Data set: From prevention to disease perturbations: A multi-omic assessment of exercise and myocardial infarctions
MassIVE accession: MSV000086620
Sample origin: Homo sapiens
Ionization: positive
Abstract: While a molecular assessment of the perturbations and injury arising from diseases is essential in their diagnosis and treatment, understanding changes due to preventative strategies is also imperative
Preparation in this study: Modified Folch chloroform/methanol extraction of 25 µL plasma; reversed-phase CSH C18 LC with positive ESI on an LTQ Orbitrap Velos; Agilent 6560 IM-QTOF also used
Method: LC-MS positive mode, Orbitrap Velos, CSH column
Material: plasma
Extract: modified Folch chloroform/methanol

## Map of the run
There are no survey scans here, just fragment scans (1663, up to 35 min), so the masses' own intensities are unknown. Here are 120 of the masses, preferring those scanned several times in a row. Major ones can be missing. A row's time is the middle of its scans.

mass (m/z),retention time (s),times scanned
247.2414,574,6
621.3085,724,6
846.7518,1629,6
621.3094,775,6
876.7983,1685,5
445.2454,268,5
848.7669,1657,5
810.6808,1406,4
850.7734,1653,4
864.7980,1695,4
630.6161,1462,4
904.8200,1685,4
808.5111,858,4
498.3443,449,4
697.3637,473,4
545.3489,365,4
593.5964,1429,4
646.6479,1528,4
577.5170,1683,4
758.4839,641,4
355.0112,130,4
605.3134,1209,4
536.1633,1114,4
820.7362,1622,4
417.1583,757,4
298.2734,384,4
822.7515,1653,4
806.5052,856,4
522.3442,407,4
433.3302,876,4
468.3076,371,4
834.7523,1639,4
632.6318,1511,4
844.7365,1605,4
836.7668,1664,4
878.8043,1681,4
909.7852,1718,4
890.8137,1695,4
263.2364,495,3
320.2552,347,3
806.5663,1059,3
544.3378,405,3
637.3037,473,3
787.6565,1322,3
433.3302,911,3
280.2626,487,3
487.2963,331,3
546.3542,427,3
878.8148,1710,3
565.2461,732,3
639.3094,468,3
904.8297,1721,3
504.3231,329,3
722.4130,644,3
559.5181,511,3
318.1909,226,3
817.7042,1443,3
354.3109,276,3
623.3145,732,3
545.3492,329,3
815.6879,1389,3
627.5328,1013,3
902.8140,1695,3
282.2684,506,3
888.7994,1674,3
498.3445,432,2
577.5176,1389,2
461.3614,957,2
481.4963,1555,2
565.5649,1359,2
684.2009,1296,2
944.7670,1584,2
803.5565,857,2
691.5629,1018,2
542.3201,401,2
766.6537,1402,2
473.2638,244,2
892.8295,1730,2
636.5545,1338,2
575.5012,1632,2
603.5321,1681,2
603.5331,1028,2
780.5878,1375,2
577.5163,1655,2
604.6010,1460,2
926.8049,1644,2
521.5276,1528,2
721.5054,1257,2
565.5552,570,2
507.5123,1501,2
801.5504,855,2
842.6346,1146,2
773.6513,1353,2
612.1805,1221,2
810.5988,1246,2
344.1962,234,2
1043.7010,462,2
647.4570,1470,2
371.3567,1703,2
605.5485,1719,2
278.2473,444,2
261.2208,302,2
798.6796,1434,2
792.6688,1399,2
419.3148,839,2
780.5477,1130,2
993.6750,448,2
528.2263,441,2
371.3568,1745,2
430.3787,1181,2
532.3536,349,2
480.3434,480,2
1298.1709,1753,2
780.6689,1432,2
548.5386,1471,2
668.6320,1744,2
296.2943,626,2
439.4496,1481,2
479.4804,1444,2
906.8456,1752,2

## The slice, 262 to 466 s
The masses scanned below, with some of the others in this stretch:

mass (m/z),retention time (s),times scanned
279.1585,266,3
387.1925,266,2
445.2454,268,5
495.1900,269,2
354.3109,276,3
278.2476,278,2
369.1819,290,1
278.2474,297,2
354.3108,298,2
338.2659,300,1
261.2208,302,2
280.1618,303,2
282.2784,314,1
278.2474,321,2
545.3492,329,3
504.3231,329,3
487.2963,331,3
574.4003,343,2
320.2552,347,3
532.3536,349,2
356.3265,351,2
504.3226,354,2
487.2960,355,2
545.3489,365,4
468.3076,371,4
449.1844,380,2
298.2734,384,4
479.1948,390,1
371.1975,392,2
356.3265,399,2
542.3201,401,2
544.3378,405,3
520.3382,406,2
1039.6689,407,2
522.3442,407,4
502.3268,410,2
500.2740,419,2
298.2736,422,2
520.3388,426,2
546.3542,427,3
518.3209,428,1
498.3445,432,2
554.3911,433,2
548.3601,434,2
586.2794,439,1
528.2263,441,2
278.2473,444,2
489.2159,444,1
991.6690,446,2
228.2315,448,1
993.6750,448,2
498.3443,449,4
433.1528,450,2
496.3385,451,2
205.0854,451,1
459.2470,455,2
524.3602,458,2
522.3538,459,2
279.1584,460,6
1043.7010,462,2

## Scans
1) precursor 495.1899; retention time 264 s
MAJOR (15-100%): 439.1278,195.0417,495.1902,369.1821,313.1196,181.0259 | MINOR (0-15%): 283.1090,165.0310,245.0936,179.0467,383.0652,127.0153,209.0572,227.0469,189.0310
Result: Ranked ion formulas (unconfirmed): C21H37O9P2+, score 0.80. If right, neutral C21H36O9P2, [M+H]+. If C21H37O9P2+: assigned product ions: 439.1278 C17H29O9P2+, 383.0652 C13H21O9P2+, 369.1821 C19H30O5P+, 313.1196 C15H22O5P+, 283.1090 C14H20O4P+, 245.0936 C11H18O4P+, 209.0572 C7H14O5P+, 195.0417 C6H12O5P+, 181.0259 C5H10O5P+, 179.0467 C6H12O4P+, 165.0310 C5H10O4P+, 127.0153 C2H8O4P+. Mass differences fit C4H8 to 439.1278.

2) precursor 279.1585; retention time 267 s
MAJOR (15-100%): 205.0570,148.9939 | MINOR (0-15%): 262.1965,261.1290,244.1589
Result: Ion formula C16H23O4+; adduct and structure open. This scan alone may not settle the call. Much of the strong signal is not assigned to this ion.

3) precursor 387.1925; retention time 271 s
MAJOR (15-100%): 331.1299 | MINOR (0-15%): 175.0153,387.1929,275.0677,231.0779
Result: Ranked ion formulas (unconfirmed): C19H32O6P+, score 0.40. Mass differences fit C4H8 to 331.1299.

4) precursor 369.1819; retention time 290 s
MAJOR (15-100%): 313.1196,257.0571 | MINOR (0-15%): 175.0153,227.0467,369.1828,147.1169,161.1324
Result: Ranked ion formulas (unconfirmed): C19H30O5P+, score 0.57. If right, neutral C19H29O5P, [M+H]+. If C19H30O5P+: assigned product ions: 313.1196 C15H22O5P+, 257.0571 C11H14O5P+, 175.0153 C6H8O4P+. Mass differences fit C4H8 to 313.1196.

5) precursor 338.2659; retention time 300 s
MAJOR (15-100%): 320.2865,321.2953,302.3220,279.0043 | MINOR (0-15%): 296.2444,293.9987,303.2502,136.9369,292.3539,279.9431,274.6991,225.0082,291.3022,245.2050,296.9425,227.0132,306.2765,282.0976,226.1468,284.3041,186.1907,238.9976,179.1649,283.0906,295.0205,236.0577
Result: Tentative composition C18H37NNaO3+. Another ion of the same compound would help confirm this.

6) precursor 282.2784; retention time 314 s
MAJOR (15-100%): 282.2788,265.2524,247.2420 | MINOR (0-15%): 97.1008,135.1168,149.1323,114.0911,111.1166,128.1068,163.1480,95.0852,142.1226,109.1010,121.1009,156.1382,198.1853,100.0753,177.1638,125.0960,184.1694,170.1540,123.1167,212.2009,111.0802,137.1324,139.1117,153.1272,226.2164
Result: A weak lead: FA 18:1 amide, C18H35NO, [M+H]+. (p = 0.61).
Peaks: 95.0852 C7H11+ (loss of C11H25NO); 97.1008 C7H13+ (loss of C11H23NO); 100.0753 C5H10NO+ (loss of C13H26); 109.1010 C8H13+ (loss of C10H23NO); 111.0802 C7H11O+ (loss of C11H25N); 111.1166 C8H15+ (loss of C10H21NO); 114.0911 C6H12NO+ (loss of C12H24); 121.1009 C9H13+; 123.1167 C9H15+ (loss of C9H21NO); 125.0960 C8H13O+ (loss of C10H23N); 128.1068 C7H14NO+ (loss of C11H22); 135.1168 C10H15+; 137.1324 C10H17+ (loss of C8H19NO); 139.1117 C9H15O+ (loss of C9H21N); 142.1226 C8H16NO+ (loss of C10H20); 149.1323 C11H17+; 153.1272 C10H17O+ (loss of C8H19N); 156.1382 C9H18NO+ (loss of C9H18); 170.1540 C10H20NO+ (loss of C8H16); 184.1694 C11H22NO+ (loss of C7H14); 198.1853 C12H24NO+ (loss of C6H12); 212.2009 C13H26NO+ (loss of C5H10); 226.2164 C14H28NO+ (loss of C4H8); 247.2420 C18H31+ (loss of H2O + NH3); 265.2524 C18H33O+ (loss of NH3); 282.2788 C18H36NO+ (precursor)

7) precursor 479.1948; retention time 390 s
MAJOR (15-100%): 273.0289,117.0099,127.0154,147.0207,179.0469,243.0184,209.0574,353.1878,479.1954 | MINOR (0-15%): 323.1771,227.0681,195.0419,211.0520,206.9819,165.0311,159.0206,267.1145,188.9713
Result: Likely formula C21H36O8P2 ([M+H]+, ion C21H37O8P2+). (p = 0.81).
Peaks: 127.0154 C2H8O4P+; 147.0207 C5H8O3P+; 159.0206 C6H8O3P+; 165.0311 C5H10O4P+; 179.0469 C6H12O4P+; 195.0419 C6H12O5P+; 206.9819 C2H9O7P2+; 209.0574 C7H14O5P+; 211.0520 C10H12O3P+; 243.0184 C6H13O6P2+; 273.0289 C7H15O7P2+; 323.1771 C18H28O3P+ (loss of C3H9O5P); 353.1878 C19H30O4P+ (loss of C2H7O4P); 479.1954 C21H37O8P2+ (precursor)
Chance of each structure for C21H36O8P2 [M+H]+: 0.13 COP(=O)(OC)OCC1(CO)COP(Oc2ccc(C(C)(C)C)cc2C(C)(C)C)OC1 (in silico); 0.87 something else

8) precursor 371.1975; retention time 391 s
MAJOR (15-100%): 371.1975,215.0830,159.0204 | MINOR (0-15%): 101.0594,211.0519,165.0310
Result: Likely metal adduct ion. (p = 0.51)

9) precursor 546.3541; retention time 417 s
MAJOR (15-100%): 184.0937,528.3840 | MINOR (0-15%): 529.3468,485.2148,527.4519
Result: Tentative composition C28H53NO7P+. This scan alone may not settle the call.

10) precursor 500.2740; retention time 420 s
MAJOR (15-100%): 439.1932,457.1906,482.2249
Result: Ion formula C23H44NNaO7P+; adduct and structure open. This scan alone may not settle the call. Much of the strong signal is not assigned to this ion.

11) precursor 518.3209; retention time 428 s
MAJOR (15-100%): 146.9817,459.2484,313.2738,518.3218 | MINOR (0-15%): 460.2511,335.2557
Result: A weak lead: LPC 16:0, C24H50NO7P, [M+Na]+. (p = 0.64).
Peaks: 146.9817 C2H5NaO4P+; 313.2738 C19H37O3+; 459.2484 C21H41NaO7P+ (loss of C3H9N); 518.3218 C24H50NNaO7P+ (precursor)

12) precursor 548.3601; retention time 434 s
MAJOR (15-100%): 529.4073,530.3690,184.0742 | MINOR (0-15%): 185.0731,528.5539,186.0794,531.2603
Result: Ion formula C28H53NO7P+; adduct and structure open. The selected precursor is its M+2 isotope peak.

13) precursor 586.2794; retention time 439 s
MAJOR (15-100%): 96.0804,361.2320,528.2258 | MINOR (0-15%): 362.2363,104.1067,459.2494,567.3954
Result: By mass alone: 104.1067 C5H14NO+, 96.0804 C6H10N+.

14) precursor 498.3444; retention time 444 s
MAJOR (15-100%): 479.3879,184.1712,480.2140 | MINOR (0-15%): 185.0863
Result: Tentative composition C24H51NO7P+. The selected precursor is its M+2 isotope peak.

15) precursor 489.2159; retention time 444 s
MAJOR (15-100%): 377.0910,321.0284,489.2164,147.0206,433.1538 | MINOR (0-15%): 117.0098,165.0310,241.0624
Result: Ranked ion formulas (unconfirmed): C23H39O7P2+, score 0.16. Mass differences fit C4H8 to 433.1538.

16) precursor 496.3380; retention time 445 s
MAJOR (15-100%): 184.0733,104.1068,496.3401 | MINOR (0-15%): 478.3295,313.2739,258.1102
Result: Fragments are those of a lysophosphatidylcholine. Mass fits LPC 16:0, C24H50NO7P, as [M+H]+.
Peaks: 104.1068 C5H14NO+; 184.0733 C5H15NO4P+; 313.2739 C19H37O3+ (loss of C5H14NO4P); 478.3295 C24H49NO6P+ (loss of H2O); 496.3401 C24H51NO7P+ (precursor)

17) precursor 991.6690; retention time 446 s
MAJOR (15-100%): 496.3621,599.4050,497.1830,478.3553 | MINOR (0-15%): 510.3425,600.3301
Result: Comes out with scan 16, and together they fit one molecule, C24H50NO7P, as [M+H]+ there and [2M+H]+ here. So this ion is probably C48H101N2O14P2+.
Peaks: 496.3621 C28H50NO6+

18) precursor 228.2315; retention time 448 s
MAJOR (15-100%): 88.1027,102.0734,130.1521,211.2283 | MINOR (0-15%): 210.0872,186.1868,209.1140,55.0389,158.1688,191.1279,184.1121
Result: Tentative composition C14H30NO+. This scan alone may not settle the call.

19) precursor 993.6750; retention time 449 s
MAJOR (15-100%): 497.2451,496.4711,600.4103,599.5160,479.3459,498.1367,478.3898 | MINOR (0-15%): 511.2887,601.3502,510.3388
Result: Tentative composition C48H101N2O14P2+. The selected precursor is its M+2 isotope peak. (p = 0.62)

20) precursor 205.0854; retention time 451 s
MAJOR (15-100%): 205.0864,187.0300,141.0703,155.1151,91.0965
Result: Tentative composition C12H13O3+. This scan alone may not settle the call.

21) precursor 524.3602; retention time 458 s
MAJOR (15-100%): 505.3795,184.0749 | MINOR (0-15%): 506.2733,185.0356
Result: Tentative composition C26H53NO7P+. The selected precursor is its M+2 isotope peak.

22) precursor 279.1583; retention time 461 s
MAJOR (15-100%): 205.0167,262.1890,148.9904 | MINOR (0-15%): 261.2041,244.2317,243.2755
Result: Ion formula C16H23O4+; adduct and structure open. This scan alone may not settle the call. Much of the strong signal is not assigned to this ion.

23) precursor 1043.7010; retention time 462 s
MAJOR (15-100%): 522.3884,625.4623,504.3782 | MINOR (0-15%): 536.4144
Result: Ion formula C52H105N2O14P2+; adduct and structure open. This scan alone may not settle the call. Much of the strong signal is not assigned to this ion.

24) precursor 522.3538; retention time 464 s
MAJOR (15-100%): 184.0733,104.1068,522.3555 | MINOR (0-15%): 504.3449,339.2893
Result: [M+H]+ of LPC 18:1, C26H52NO7P (rule-based lipid annotation). Double-bond position and branching are not determined.
Peaks: 104.1068 C5H14NO+; 184.0733 C5H15NO4P+; 504.3449 C26H51NO6P+ (loss of H2O); 522.3555 C26H53NO7P+ (precursor)

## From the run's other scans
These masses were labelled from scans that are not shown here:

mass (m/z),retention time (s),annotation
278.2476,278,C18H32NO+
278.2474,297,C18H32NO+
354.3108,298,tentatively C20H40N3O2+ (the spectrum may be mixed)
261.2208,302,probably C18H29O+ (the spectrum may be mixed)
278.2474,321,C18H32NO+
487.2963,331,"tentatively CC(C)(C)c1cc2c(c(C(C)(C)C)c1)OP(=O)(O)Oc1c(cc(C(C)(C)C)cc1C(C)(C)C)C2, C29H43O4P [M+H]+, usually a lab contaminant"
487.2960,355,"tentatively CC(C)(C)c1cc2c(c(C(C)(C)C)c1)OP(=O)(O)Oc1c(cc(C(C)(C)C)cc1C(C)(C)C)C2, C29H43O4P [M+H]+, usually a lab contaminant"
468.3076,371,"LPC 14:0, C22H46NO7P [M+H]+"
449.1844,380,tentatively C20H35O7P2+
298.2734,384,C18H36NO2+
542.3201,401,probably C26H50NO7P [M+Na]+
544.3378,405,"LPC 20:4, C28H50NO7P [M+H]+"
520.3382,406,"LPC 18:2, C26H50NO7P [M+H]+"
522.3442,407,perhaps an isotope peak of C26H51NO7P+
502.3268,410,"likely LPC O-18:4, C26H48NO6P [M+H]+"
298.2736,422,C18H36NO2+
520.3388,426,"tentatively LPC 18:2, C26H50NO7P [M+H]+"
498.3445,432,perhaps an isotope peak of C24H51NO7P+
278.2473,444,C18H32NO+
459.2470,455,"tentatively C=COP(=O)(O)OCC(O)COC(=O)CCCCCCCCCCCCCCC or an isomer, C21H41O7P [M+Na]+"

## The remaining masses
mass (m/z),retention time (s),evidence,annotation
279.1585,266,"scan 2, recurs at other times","probably C16H23O4+ (the spectrum may be mixed) (perhaps background, or a peak's tail)"
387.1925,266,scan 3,no label
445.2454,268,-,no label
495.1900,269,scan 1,no label
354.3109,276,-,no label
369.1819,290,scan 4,no label
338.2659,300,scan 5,tentatively C18H37NNaO3+
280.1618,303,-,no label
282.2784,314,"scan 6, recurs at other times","tentatively FA 18:1 amide, C18H35NO [M+H]+, usually a lab contaminant (perhaps background, or a peak's tail)"
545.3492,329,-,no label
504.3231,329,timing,"probably [M+NH4]+ of the molecule that gives 487.2963 (C29H43O4P), usually a lab contaminant"
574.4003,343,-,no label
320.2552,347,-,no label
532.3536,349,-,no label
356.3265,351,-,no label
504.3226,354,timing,"probably [M+NH4]+ of the molecule that gives 487.2960 (C29H43O4P), usually a lab contaminant"
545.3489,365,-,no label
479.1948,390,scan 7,probably C21H36O8P2 [M+H]+
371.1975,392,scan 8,probably a metal adduct ion
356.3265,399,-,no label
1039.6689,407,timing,probably [2M+H]+ of the molecule that gives 520.3382 (LPC 18:2)
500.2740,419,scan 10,probably C23H44NNaO7P+ (the spectrum may be mixed)
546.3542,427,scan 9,tentatively C28H53NO7P+
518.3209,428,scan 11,"tentatively LPC 16:0, C24H50NO7P [M+Na]+"
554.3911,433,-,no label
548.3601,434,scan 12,perhaps an isotope peak of C28H53NO7P+
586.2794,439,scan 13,no label
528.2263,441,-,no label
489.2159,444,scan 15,no label
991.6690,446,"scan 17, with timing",probably [2M+H]+ of the molecule that gives 496.3385 (LPC 16:0)
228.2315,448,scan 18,tentatively C14H30NO+
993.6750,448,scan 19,perhaps an isotope peak of C48H101N2O14P2+
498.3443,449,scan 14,perhaps an isotope peak of C24H51NO7P+
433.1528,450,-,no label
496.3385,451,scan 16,"LPC 16:0, C24H50NO7P [M+H]+"
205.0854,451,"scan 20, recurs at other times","tentatively C12H13O3+ (perhaps background, or a peak's tail)"
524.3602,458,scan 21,perhaps an isotope peak of C26H53NO7P+
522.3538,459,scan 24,"LPC 18:1, C26H52NO7P [M+H]+"
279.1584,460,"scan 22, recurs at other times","probably C16H23O4+ (the spectrum may be mixed) (perhaps background, or a peak's tail)"
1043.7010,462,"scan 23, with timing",probably [2M+H]+ of the molecule that gives 522.3538 (LPC 18:1)

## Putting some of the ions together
- At 331 s, 2 masses probably come from one molecule, tentatively CC(C)(C)c1cc2c(c(C(C)(C)C)c1)OP(=O)(O)Oc1c(cc(C(C)(C)C)cc1C(C)(C)C)C2 (C29H43O4P), usually a lab contaminant: 487.2963 [M+H]+ and 504.3231 [M+NH4]+.
- At 355 s, 2 masses probably come from one molecule, tentatively CC(C)(C)c1cc2c(c(C(C)(C)C)c1)OP(=O)(O)Oc1c(cc(C(C)(C)C)cc1C(C)(C)C)C2 (C29H43O4P), usually a lab contaminant: 487.2960 [M+H]+ and 504.3226 [M+NH4]+.
- At 406 s, 2 masses probably come from one molecule, LPC 18:2 (C26H50NO7P): 520.3382 [M+H]+ and 1039.6689 [2M+H]+.
- At 451 s, 2 masses probably come from one molecule, LPC 16:0 (C24H50NO7P): 496.3385 [M+H]+ and 991.6690 [2M+H]+.
- At 459 s, 2 masses probably come from one molecule, LPC 18:1 (C26H52NO7P): 522.3538 [M+H]+ and 1043.7010 [2M+H]+.